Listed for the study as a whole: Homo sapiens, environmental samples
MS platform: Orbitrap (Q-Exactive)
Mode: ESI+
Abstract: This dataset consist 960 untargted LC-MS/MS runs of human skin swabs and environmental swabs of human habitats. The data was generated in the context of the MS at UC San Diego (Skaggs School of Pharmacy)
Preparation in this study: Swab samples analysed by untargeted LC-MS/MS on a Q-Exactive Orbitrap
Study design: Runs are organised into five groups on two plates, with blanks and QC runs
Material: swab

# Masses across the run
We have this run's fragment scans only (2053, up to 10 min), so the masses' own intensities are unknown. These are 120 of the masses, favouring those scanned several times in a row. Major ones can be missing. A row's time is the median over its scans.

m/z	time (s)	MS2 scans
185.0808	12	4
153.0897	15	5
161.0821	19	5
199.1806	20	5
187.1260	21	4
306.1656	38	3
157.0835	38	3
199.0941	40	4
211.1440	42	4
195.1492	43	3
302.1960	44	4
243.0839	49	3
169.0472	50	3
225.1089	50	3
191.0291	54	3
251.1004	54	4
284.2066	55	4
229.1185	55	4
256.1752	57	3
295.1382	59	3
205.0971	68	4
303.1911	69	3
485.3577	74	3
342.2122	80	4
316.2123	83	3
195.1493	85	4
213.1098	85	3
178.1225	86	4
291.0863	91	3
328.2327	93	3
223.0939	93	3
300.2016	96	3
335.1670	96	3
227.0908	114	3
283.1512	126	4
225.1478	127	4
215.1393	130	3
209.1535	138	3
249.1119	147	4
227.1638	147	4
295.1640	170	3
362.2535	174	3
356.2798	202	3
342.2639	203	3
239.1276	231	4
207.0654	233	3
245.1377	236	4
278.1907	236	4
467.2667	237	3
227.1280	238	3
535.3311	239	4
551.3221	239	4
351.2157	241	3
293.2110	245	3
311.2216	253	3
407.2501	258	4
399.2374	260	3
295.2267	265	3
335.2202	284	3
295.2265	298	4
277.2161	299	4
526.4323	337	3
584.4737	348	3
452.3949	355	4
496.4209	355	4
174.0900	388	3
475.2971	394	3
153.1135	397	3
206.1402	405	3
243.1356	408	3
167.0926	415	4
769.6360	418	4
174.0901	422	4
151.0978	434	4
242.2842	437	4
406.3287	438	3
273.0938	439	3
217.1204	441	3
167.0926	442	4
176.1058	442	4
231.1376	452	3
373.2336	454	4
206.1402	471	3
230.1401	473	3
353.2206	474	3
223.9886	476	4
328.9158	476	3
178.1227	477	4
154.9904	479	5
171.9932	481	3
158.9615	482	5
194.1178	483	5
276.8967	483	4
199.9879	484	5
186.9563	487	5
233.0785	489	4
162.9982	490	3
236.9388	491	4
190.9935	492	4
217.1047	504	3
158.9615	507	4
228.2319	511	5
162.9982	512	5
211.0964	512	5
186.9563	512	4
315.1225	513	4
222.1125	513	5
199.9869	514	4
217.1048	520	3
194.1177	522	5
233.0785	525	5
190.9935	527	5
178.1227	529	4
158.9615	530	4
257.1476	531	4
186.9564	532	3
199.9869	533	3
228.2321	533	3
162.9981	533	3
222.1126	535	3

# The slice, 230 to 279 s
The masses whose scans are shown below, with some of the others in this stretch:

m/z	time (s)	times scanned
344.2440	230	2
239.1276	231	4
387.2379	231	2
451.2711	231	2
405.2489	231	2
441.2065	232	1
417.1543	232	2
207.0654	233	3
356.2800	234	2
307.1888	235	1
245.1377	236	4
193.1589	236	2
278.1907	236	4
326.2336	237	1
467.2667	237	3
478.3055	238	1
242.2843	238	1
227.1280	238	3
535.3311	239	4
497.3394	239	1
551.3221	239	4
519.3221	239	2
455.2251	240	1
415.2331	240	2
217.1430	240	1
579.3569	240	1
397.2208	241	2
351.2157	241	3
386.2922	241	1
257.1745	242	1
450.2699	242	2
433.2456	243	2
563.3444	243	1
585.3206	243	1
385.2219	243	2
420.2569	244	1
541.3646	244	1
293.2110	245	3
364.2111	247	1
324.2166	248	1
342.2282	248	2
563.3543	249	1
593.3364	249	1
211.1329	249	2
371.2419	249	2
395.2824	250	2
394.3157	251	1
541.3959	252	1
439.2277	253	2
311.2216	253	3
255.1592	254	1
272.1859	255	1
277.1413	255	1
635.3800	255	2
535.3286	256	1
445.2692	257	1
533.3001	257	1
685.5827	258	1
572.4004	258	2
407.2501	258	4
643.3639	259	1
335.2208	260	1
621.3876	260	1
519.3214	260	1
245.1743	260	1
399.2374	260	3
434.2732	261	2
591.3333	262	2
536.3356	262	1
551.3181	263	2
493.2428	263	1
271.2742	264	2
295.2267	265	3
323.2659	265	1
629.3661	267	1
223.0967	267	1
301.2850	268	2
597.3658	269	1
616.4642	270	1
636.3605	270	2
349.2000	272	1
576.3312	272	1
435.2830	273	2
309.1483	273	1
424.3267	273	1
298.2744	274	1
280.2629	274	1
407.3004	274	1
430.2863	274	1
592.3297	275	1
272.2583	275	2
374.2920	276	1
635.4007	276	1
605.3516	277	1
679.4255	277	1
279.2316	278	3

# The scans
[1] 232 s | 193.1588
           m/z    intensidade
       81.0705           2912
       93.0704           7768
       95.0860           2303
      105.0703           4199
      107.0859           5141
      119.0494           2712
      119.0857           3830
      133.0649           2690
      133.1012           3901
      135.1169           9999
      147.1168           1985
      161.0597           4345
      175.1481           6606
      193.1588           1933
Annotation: Ion C13H21O+, likely [M+H]+ of C13H20O; structure open.
Structure candidates for C13H20O [M+H]+, most likely first:
- Ionone, CC(=O)C=CC1C(C)=CCCC1(C)C, p=10%
- 1-(3-methyl-6-prop-1-en-2-ylcyclohex-2-en-1-yl)propan-2-one, C=C(C)C1CCC(C)=CC1CC(C)=O, p=5%
- pseudoionone, CC(=O)C=CC=C(C)CCC=C(C)C, p=4%
- none of these, p=81%
Annotated peaks:
- 193.1588 precursor
- 175.1481 C13H19+ loss of H2O
- 147.1168 C11H15+ loss of C2H6O
- 135.1169 C10H15+ loss of C3H6O
- 133.1012 C10H13+ loss of C3H8O
- 119.0857 C9H11+ loss of C4H10O
- 107.0859 C8H11+ loss of C5H10O
- 105.0703 C8H9+ loss of C5H12O
- 95.0860 C7H11+ loss of C6H10O
- 93.0704 C7H9+
- 81.0705 C6H9+

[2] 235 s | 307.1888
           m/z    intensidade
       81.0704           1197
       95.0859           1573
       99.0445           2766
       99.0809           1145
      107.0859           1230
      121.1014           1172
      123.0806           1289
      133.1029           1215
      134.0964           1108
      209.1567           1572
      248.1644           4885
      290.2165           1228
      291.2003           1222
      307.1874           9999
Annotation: Fragments with one fitting formula: 134.0964 C9H12N+, 123.0806 C8H11O+, 121.1014 C9H13+, 107.0859 C8H11+, 99.0809 C6H11O+, 99.0445 C5H7O2+, 95.0859 C7H11+, 81.0704 C6H9+.

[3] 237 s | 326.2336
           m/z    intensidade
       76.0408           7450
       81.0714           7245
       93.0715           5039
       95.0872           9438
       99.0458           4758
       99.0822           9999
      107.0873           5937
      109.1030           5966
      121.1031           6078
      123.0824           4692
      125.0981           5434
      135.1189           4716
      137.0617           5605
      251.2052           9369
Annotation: No annotation.

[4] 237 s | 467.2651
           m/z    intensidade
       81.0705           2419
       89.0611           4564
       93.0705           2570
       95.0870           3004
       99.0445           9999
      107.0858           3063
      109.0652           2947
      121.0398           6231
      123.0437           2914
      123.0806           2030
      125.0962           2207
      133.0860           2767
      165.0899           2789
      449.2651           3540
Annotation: Fragments with one fitting formula: 133.0860 C6H13O3+, 125.0962 C8H13O+, 123.0806 C8H11O+, 109.0652 C7H9O+, 107.0858 C8H11+, 99.0445 C5H7O2+, 93.0705 C7H9+, 81.0705 C6H9+. Often a marker: 133.0860 (polyethylene glycol unit); isomers are possible.

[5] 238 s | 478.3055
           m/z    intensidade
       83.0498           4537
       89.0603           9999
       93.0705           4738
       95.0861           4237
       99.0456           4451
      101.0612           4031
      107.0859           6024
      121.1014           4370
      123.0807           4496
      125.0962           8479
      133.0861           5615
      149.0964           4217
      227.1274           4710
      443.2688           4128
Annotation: Losses from the precursor: H2O + NH3 to 443.2688. Fragments with one fitting formula: 149.0964 C10H13O+, 133.0861 C6H13O3+, 125.0962 C8H13O+, 123.0807 C8H11O+, 121.1014 C9H13+, 107.0859 C8H11+, 95.0861 C7H11+, 93.0705 C7H9+, 89.0603 C4H9O2+, 83.0498 C5H7O+. Often a marker: 133.0861 (polyethylene glycol unit), 89.0603 (polyethylene glycol unit); isomers are possible.

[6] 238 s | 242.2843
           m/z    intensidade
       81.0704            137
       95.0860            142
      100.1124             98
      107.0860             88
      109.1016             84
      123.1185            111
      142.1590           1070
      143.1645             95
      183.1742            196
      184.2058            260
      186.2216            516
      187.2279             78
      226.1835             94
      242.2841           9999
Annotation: Likely Tetrabutylammonium, CCCC[N+](CCCC)(CCCC)CCCC (C16H36N, [M]+). Likely class: Organonitrogen compounds.
Structure candidates for C16H36N [M]+, most likely first:
- Tetrabutylammonium, CCCC[N+](CCCC)(CCCC)CCCC, p=82%
- none of these, p=18%
Annotated peaks:
- 242.2841 precursor
- 186.2216 C12H28N+ loss of C4H8
- 184.2058 C12H26N+ loss of C4H10
- 142.1590 C9H20N+
- 100.1124 C6H14N+

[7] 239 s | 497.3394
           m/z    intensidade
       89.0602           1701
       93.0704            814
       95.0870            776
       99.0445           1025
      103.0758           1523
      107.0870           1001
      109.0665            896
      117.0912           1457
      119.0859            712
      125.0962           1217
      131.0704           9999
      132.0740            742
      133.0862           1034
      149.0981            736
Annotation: Fragments with one fitting formula: 133.0862 C6H13O3+, 131.0704 C6H11O3+, 125.0962 C8H13O+, 119.0859 C9H11+, 117.0912 C6H13O2+, 103.0758 C5H11O2+, 99.0445 C5H7O2+, 93.0704 C7H9+, 89.0602 C4H9O2+. Often a marker: 89.0602 (polyethylene glycol unit); isomers are possible.

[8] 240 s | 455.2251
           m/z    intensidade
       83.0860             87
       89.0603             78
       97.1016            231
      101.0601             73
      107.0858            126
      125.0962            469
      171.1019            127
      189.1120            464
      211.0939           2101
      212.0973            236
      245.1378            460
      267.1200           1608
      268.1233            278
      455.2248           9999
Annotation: Tentative composition C21H36NaO9+.
Annotated peaks:
- 455.2248 precursor
- 267.1200 C12H20NaO5+
- 211.0939 C9H16NaO4+
- 189.1120 C9H17O4+
- 171.1019 C9H15O3+
- 125.0962 C8H13O+
- 107.0858 C8H11+
- 97.1016 C7H13+
- 83.0860 C6H11+

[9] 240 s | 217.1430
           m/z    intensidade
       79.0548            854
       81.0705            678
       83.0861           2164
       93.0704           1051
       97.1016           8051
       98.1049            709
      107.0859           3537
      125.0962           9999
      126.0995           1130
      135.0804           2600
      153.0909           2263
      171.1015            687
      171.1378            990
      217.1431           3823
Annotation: Tentatively azelaic acid monoethyl ester, CCOC(=O)CCCCCCCC(=O)O (C11H20O4, [M+H]+).
Structure candidates for C11H20O4 [M+H]+, most likely first:
- azelaic acid monoethyl ester, CCOC(=O)CCCCCCCC(=O)O, p=55%
- Undecanedioic acid, O=C(O)CCCCCCCCCC(=O)O, p=3%
- none of these, p=42%
Annotated peaks:
- 217.1431 precursor
- 171.1378 C10H19O2+ loss of CH2O2
- 171.1015 C9H15O3+ loss of C2H6O
- 153.0909 C9H13O2+
- 135.0804 C9H11O+
- 125.0962 C8H13O+ loss of C3H8O3
- 107.0859 C8H11+
- 97.1016 C7H13+
- 93.0704 C7H9+
- 83.0861 C6H11+
- 81.0705 C6H9+
- 79.0548 C6H7+

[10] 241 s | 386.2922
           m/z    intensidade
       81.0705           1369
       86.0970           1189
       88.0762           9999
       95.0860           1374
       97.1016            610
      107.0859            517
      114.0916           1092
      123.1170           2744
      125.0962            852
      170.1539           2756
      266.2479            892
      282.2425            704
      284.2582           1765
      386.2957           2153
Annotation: Fragments with one fitting formula: 125.0962 C8H13O+, 123.1170 C9H15+, 114.0916 C6H12NO+, 107.0859 C8H11+, 97.1016 C7H13+, 95.0860 C7H11+, 88.0762 C4H10NO+, 86.0970 C5H12N+, 81.0705 C6H9+.

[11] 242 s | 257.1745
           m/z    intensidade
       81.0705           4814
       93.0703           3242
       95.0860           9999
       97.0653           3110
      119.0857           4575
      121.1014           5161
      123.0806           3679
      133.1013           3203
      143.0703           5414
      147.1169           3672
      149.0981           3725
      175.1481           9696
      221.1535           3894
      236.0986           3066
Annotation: Ion C14H25O4+, likely [M+H]+ of C14H24O4; structure open.
Annotated peaks:
- 221.1535 C14H21O2+ loss of 2 H2O
- 175.1481 C13H19+
- 147.1169 C11H15+
- 143.0703 C7H11O3+
- 133.1013 C10H13+
- 123.0806 C8H11O+
- 121.1014 C9H13+
- 119.0857 C9H11+
- 97.0653 C6H9O+
- 95.0860 C7H11+
- 93.0703 C7H9+
- 81.0705 C6H9+

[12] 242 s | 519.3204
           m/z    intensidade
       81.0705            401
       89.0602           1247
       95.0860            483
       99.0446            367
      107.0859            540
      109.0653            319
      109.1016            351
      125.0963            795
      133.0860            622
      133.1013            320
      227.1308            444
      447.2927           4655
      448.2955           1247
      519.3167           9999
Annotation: Fragments with one fitting formula: 133.1013 C10H13+, 133.0860 C6H13O3+, 125.0963 C8H13O+, 109.1016 C8H13+, 109.0653 C7H9O+, 107.0859 C8H11+, 99.0446 C5H7O2+, 95.0860 C7H11+, 89.0602 C4H9O2+, 81.0705 C6H9+. Often a marker: 89.0602 (polyethylene glycol unit); isomers are possible.

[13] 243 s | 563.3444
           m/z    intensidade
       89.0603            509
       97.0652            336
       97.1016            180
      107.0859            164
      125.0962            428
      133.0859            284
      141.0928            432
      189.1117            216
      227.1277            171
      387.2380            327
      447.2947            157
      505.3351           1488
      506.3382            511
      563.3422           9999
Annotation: Fragments with one fitting formula: 133.0859 C6H13O3+, 125.0962 C8H13O+, 107.0859 C8H11+, 97.1016 C7H13+, 97.0652 C6H9O+, 89.0603 C4H9O2+. Often a marker: 133.0859 (polyethylene glycol unit), 89.0603 (polyethylene glycol unit); isomers are possible.

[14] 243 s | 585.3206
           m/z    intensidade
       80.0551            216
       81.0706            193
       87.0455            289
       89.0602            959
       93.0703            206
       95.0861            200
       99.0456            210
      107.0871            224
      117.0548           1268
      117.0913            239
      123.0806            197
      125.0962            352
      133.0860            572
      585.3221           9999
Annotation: Fragments with one fitting formula: 133.0860 C6H13O3+, 125.0962 C8H13O+, 123.0806 C8H11O+, 117.0913 C6H13O2+, 117.0548 C5H9O3+, 95.0861 C7H11+, 93.0703 C7H9+, 89.0602 C4H9O2+, 81.0706 C6H9+. Often a marker: 133.0860 (polyethylene glycol unit), 89.0602 (polyethylene glycol unit); isomers are possible.

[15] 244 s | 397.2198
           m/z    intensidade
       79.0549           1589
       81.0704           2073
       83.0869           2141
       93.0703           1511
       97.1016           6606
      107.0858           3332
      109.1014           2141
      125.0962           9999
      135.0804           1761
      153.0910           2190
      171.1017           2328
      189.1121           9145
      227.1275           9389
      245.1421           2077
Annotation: Fragments with one fitting formula: 171.1017 C9H15O3+, 135.0804 C9H11O+, 125.0962 C8H13O+, 109.1014 C8H13+, 107.0858 C8H11+, 97.1016 C7H13+, 93.0703 C7H9+, 81.0704 C6H9+, 79.0549 C6H7+. Formula candidates: C19H34NaO7+ 0.18.

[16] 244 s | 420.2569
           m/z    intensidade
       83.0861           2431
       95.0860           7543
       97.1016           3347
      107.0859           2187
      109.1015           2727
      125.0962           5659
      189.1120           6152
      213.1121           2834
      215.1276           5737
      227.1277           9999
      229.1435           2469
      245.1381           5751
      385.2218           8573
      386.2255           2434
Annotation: Tentative composition C20H38NO8+.
Annotated peaks:
- 385.2218 C20H33O7+ loss of H2O + NH3
- 245.1381 C12H21O5+
- 229.1435 C12H21O4+
- 227.1277 C12H19O4+
- 215.1276 C11H19O4+
- 213.1121 C11H17O4+
- 189.1120 C9H17O4+
- 125.0962 C8H13O+
- 109.1015 C8H13+
- 107.0859 C8H11+
- 97.1016 C7H13+
- 95.0860 C7H11+
- 83.0861 C6H11+

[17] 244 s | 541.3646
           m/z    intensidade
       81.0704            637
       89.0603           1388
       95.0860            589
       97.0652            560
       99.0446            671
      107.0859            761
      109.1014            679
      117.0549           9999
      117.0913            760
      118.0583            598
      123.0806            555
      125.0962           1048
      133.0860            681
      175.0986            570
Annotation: Fragments with one fitting formula: 133.0860 C6H13O3+, 125.0962 C8H13O+, 123.0806 C8H11O+, 117.0913 C6H13O2+, 117.0549 C5H9O3+, 109.1014 C8H13+, 107.0859 C8H11+, 99.0446 C5H7O2+, 97.0652 C6H9O+, 95.0860 C7H11+, 89.0603 C4H9O2+, 81.0704 C6H9+.

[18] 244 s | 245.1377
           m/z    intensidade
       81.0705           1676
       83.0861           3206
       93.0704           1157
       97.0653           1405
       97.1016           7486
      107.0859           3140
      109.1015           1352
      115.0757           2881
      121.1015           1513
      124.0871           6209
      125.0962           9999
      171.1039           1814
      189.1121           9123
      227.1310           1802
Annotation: Losses from the precursor: C6H10O5 to 83.0861. Formula candidates: C12H21O5+ 0.88. If right, neutral C12H20O5, [M+H]+. If C12H21O5+: fragment formulas: 189.1121 C9H17O4+, 125.0962 C8H13O+, 121.1015 C9H13+, 115.0757 C6H11O2+, 109.1015 C8H13+, 107.0859 C8H11+, 97.1016 C7H13+, 97.0653 C6H9O+, 93.0704 C7H9+, 83.0861 C6H11+, 81.0705 C6H9+. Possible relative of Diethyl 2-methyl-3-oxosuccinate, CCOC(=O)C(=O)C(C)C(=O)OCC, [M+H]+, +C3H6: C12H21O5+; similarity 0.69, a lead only.

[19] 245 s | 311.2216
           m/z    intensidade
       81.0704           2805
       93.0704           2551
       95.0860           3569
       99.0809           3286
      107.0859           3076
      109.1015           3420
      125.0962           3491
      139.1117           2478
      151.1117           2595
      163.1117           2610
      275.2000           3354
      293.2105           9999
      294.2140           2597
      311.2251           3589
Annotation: Composition C18H31O4+; not identified further. Possibly formed in the source.
Annotated peaks:
- 311.2251 precursor
- 163.1117 C11H15O+
- 151.1117 C10H15O+
- 139.1117 C9H15O+
- 125.0962 C8H13O+
- 109.1015 C8H13+
- 107.0859 C8H11+
- 99.0809 C6H11O+
- 95.0860 C7H11+
- 93.0704 C7H9+
- 81.0704 C6H9+

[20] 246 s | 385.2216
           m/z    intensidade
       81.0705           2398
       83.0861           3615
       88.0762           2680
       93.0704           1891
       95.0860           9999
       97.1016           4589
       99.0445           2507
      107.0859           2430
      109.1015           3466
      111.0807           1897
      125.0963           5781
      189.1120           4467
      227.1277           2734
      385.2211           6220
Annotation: Tentative composition C20H33O7+. This ion alone may not settle the call.
Annotated peaks:
- 385.2211 precursor
- 227.1277 C12H19O4+
- 189.1120 C9H17O4+
- 125.0963 C8H13O+
- 111.0807 C7H11O+
- 109.1015 C8H13+
- 107.0859 C8H11+
- 99.0445 C5H7O2+
- 97.1016 C7H13+
- 95.0860 C7H11+
- 93.0704 C7H9+
- 83.0861 C6H11+
- 81.0705 C6H9+

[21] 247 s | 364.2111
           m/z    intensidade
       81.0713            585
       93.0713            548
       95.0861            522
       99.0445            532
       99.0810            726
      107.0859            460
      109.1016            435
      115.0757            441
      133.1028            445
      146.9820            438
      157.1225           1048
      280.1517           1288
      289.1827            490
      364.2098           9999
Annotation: Fragments with one fitting formula: 157.1225 C9H17O2+, 115.0757 C6H11O2+, 109.1016 C8H13+, 107.0859 C8H11+, 99.0810 C6H11O+, 99.0445 C5H7O2+, 95.0861 C7H11+.

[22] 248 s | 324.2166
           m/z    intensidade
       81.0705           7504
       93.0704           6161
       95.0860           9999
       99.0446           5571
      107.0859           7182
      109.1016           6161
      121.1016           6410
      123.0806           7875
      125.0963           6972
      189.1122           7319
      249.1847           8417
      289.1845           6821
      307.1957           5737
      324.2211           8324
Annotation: Losses from the precursor: C2H5NO2 to 249.1847. Formula candidates: C18H30NO4+ 0.77. If C18H30NO4+: assigned product ions: 249.1847 C16H25O2+, 189.1122 C9H17O4+, 125.0963 C8H13O+, 123.0806 C8H11O+, 121.1016 C9H13+, 109.1016 C8H13+, 107.0859 C8H11+, 99.0446 C5H7O2+, 95.0860 C7H11+, 93.0704 C7H9+, 81.0705 C6H9+. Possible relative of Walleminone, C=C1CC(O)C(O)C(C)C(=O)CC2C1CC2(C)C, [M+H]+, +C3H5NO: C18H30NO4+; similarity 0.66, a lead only.

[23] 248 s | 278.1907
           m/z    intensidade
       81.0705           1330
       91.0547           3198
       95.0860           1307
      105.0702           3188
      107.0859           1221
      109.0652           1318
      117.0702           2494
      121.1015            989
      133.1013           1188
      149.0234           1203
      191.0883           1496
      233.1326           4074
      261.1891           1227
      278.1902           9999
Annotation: Tentative composition C20H24N+.
Annotated peaks:
- 278.1902 precursor
- 233.1326 C18H17+ loss of C2H7N
- 133.1013 C10H13+
- 121.1015 C9H13+
- 117.0702 C9H9+
- 107.0859 C8H11+
- 105.0702 C8H9+
- 95.0860 C7H11+
- 91.0547 C7H7+
- 81.0705 C6H9+

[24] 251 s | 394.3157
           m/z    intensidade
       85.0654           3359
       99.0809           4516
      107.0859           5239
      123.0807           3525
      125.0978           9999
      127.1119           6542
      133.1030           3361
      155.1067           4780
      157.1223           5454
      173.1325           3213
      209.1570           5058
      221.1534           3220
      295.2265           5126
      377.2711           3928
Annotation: Fragments with one fitting formula: 173.1325 C13H17+, 157.1223 C9H17O2+, 155.1067 C9H15O2+, 127.1119 C8H15O+, 123.0807 C8H11O+, 107.0859 C8H11+, 99.0809 C6H11O+, 85.0654 C5H9O+.

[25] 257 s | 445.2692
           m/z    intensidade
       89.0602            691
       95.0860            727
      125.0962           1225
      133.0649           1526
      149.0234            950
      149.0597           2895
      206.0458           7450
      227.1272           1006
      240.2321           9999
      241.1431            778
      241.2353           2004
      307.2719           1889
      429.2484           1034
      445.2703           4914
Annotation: [M+Na]+ of C20H42N2O5S; probably CCCCCCCCCCCC(=O)NCCC[N+](C)(C)CC(O)CS(=O)(=O)[O-] or a near isomer.
Annotated peaks:
- 445.2703 precursor
- 307.2719 C17H36N2NaO+
- 241.1431 C13H21O4+
- 240.2321 C15H30NO+
- 149.0597 C9H9O2+
- 149.0234 C8H5O3+
- 133.0649 C9H9O+
- 125.0962 C8H13O+
- 95.0860 C7H11+

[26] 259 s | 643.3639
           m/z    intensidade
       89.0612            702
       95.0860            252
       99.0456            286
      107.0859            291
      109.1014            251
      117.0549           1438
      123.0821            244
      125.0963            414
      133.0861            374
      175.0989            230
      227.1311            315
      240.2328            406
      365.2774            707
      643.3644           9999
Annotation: Fragments with one fitting formula: 133.0861 C6H13O3+, 125.0963 C8H13O+, 117.0549 C5H9O3+, 109.1014 C8H13+, 107.0859 C8H11+, 95.0860 C7H11+. Often a marker: 133.0861 (polyethylene glycol unit); isomers are possible.

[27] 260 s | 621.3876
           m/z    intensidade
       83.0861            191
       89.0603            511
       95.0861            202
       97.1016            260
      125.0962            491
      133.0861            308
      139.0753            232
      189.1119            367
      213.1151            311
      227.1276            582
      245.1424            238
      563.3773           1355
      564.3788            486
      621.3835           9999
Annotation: Fragments with one fitting formula: 133.0861 C6H13O3+, 125.0962 C8H13O+, 97.1016 C7H13+, 95.0861 C7H11+, 89.0603 C4H9O2+, 83.0861 C6H11+. Often a marker: 133.0861 (polyethylene glycol unit), 89.0603 (polyethylene glycol unit); isomers are possible.

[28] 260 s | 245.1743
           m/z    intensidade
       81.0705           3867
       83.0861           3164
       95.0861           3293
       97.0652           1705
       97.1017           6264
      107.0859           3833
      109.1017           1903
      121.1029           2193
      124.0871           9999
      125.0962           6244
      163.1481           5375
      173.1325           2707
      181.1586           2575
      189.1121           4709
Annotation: Losses from the precursor: C4H8 to 189.1121, CH2O2 + H2O to 181.1586. Fragments with one fitting formula: 125.0962 C8H13O+, 124.0871 C6H10N3+, 109.1017 C8H13+, 97.1017 C7H13+, 97.0652 C6H9O+, 95.0861 C7H11+, 83.0861 C6H11+, 81.0705 C6H9+.

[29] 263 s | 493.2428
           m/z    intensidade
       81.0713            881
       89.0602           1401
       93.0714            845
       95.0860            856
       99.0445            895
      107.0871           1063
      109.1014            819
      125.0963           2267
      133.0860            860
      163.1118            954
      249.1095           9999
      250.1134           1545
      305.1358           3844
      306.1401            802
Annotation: Fragments with one fitting formula: 163.1118 C11H15O+, 133.0860 C6H13O3+, 125.0963 C8H13O+, 109.1014 C8H13+, 99.0445 C5H7O2+, 95.0860 C7H11+, 89.0602 C4H9O2+.

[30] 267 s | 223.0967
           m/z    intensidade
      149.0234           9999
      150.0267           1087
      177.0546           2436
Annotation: Likely Diethyl phthalate, CCOC(=O)c1ccccc1C(=O)OCC (C12H14O4, [M+H]+).
Structure candidates for C12H14O4 [M+H]+, most likely first:
- Diethyl phthalate, CCOC(=O)c1ccccc1C(=O)OCC, p=85%
- none of these, p=15%
Annotated peaks:
- 177.0546 C10H9O3+ loss of C2H6O
- 149.0234 C8H5O3+ loss of C4H10O

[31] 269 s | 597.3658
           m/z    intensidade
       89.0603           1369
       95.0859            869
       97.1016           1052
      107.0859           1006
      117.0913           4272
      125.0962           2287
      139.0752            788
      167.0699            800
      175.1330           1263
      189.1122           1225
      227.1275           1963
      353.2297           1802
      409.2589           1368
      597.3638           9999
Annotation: Fragments with one fitting formula: 125.0962 C8H13O+, 117.0913 C6H13O2+, 107.0859 C8H11+, 97.1016 C7H13+, 95.0859 C7H11+, 89.0603 C4H9O2+. Often a marker: 89.0603 (polyethylene glycol unit); isomers are possible.

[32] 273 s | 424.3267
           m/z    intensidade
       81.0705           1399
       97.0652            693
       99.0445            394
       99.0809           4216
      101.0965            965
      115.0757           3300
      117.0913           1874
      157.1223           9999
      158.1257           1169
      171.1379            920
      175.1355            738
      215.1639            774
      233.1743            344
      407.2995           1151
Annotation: [M+NH4]+ of C21H42O7; a weak lead is C=CCOCC(C)OCC(C)OCC(C)OCC(C)OCC(C)OCC(C)O or something close to it.
Structure candidates for C21H42O7 [M+NH4]+, most likely first:
- C=CCOCC(C)OCC(C)OCC(C)OCC(C)OCC(C)OCC(C)O, p=41%
- none of these, p=59%
Annotated peaks:
- 215.1639 C12H23O3+
- 171.1379 C10H19O2+
- 157.1223 C9H17O2+
- 117.0913 C6H13O2+
- 115.0757 C6H11O2+
- 101.0965 C6H13O+
- 99.0809 C6H11O+
- 97.0652 C6H9O+
- 81.0705 C6H9+

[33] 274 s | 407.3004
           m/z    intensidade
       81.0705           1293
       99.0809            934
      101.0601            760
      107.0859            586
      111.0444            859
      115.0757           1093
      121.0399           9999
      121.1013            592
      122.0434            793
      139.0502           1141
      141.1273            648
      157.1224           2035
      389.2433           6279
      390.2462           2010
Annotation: Comes out with scan 32, and the two masses fit one molecule, C21H42O7, as [M+NH4]+ there and [M+H]+ here. The ion is then C21H43O7+.

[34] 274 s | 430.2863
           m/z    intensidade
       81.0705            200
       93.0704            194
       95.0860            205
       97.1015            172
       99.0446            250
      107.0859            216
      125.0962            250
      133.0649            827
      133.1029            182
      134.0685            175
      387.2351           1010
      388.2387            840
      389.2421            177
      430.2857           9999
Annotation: Fragments with one fitting formula: 125.0962 C8H13O+, 107.0859 C8H11+, 99.0446 C5H7O2+, 97.1015 C7H13+, 95.0860 C7H11+, 93.0704 C7H9+, 81.0705 C6H9+.

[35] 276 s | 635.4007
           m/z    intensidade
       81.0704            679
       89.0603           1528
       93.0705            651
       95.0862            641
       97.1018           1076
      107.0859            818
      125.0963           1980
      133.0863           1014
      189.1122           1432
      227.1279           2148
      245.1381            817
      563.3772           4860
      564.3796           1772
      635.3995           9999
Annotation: Fragments with one fitting formula: 133.0863 C6H13O3+, 125.0963 C8H13O+, 107.0859 C8H11+, 97.1018 C7H13+, 95.0862 C7H11+, 93.0705 C7H9+, 89.0603 C4H9O2+, 81.0704 C6H9+. Often a marker: 133.0863 (polyethylene glycol unit), 89.0603 (polyethylene glycol unit); isomers are possible.

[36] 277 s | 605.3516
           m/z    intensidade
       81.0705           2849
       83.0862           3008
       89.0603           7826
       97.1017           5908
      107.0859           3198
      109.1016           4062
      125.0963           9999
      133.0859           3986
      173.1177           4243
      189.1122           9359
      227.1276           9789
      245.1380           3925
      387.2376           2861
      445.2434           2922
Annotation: Tentative composition C30H53O12+.
Annotated peaks:
- 445.2434 C22H37O9+
- 387.2376 C20H35O7+
- 245.1380 C12H21O5+
- 227.1276 C12H19O4+
- 189.1122 C9H17O4+
- 173.1177 C9H17O3+
- 133.0859 C6H13O3+
- 125.0963 C8H13O+
- 109.1016 C8H13+
- 107.0859 C8H11+
- 97.1017 C7H13+
- 89.0603 C4H9O2+
- 83.0862 C6H11+
- 81.0705 C6H9+

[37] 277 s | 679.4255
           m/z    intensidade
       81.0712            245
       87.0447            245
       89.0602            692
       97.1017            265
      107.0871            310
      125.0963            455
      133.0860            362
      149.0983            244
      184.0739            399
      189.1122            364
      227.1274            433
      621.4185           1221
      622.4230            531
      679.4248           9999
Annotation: Fragments with one fitting formula: 133.0860 C6H13O3+, 125.0963 C8H13O+, 97.1017 C7H13+, 89.0602 C4H9O2+, 87.0447 C4H7O2+. Often a marker: 133.0860 (polyethylene glycol unit), 89.0602 (polyethylene glycol unit); isomers are possible.

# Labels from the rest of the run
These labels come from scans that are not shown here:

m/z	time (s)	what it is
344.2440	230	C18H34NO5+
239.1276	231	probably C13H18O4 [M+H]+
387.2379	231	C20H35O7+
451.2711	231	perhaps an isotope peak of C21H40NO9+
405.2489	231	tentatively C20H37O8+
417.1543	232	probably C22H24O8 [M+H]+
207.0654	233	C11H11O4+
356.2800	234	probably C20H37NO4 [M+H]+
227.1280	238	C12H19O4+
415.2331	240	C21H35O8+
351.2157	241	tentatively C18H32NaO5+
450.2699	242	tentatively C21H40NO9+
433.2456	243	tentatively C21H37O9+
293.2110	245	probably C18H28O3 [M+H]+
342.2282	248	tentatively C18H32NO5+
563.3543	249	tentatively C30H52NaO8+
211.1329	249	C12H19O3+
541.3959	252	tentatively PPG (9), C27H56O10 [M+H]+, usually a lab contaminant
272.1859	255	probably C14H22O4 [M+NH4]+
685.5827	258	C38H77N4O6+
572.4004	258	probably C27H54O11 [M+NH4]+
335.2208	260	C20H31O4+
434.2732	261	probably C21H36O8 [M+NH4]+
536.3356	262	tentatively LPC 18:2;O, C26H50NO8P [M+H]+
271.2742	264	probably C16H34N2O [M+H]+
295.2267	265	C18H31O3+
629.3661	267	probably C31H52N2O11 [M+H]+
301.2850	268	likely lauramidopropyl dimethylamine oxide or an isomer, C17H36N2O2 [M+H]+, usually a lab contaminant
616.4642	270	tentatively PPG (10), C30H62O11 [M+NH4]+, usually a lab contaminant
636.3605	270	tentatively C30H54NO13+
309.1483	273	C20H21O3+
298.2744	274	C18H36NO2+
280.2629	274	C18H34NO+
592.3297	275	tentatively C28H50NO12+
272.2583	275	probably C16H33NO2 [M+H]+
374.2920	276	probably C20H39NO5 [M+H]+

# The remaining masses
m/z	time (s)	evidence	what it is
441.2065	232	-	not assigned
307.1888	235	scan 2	not assigned
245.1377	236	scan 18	not assigned
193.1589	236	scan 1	probably C13H20O [M+H]+
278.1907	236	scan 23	tentatively C20H24N+
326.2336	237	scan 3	not assigned
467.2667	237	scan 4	not assigned
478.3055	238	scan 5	not assigned
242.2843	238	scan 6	likely Tetrabutylammonium, C16H36N [M]+, usually a lab contaminant
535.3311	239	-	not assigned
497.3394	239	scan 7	not assigned
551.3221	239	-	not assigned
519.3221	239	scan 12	not assigned
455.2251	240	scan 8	tentatively C21H36NaO9+
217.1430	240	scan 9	tentatively azelaic acid monoethyl ester, C11H20O4 [M+H]+
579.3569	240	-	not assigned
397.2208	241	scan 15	not assigned
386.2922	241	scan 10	not assigned
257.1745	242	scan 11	probably C14H24O4 [M+H]+
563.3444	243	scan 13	not assigned
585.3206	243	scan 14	not assigned
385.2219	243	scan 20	tentatively C20H33O7+
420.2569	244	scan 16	tentatively C20H38NO8+
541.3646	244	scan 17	not assigned
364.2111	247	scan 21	not assigned
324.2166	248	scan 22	not assigned
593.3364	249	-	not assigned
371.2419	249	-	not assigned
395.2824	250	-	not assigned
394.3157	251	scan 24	not assigned
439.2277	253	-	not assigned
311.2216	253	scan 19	C18H31O4+
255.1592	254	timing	probably [M+H]+ of the molecule that gives 272.1859 (C14H22O4)
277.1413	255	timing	probably [M+Na]+ of the molecule that gives 272.1859 (C14H22O4)
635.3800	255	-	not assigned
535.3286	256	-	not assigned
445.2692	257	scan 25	likely CCCCCCCCCCCC(=O)NCCC[N+](C)(C)CC(O)CS(=O)(=O)[O-] or an isomer, C20H42N2O5S [M+Na]+, usually a lab contaminant
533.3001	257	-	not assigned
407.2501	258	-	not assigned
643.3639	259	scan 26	not assigned
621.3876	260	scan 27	not assigned
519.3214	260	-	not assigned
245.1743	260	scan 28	not assigned
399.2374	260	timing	probably [M+H-H2O]+ of the molecule that gives 434.2732 (C21H36O8)
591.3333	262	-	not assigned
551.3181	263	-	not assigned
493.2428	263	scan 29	not assigned
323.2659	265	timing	probably [M+Na]+ of the molecule that gives 301.2850 (likely lauramidopropyl dimethylamine oxide or an isomer), usually a lab contaminant
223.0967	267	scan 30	likely Diethyl phthalate, C12H14O4 [M+H]+, usually a lab contaminant
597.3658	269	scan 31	not assigned
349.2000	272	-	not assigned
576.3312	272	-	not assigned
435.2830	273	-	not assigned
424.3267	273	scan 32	tentatively C=CCOCC(C)OCC(C)OCC(C)OCC(C)OCC(C)OCC(C)O or an isomer, C21H42O7 [M+NH4]+, usually a lab contaminant
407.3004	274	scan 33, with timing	probably [M+H]+ of the molecule that gives 424.3267 (tentatively C=CCOCC(C)OCC(C)OCC(C)OCC(C)OCC(C)OCC(C)O or an isomer), usually a lab contaminant
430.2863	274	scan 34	not assigned
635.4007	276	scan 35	not assigned
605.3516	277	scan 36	tentatively C30H53O12+
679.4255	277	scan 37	not assigned
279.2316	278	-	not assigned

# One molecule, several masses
- At 255 s, 3 masses probably come from one molecule, C14H22O4: 272.1859 [M+NH4]+, 255.1592 [M+H]+ and 277.1413 [M+Na]+.
- At 261 s, 2 masses probably come from one molecule, C21H36O8: 434.2732 [M+NH4]+ and 399.2374 [M+H-H2O]+.
- At 268 s, 2 masses probably come from one molecule, likely lauramidopropyl dimethylamine oxide or an isomer (C17H36N2O2), usually a lab contaminant: 301.2850 [M+H]+ and 323.2659 [M+Na]+.
- At 273 s, 2 masses probably come from one molecule, tentatively C=CCOCC(C)OCC(C)OCC(C)OCC(C)OCC(C)OCC(C)O or an isomer (C21H42O7), usually a lab contaminant: 424.3267 [M+NH4]+ and 407.3004 [M+H]+.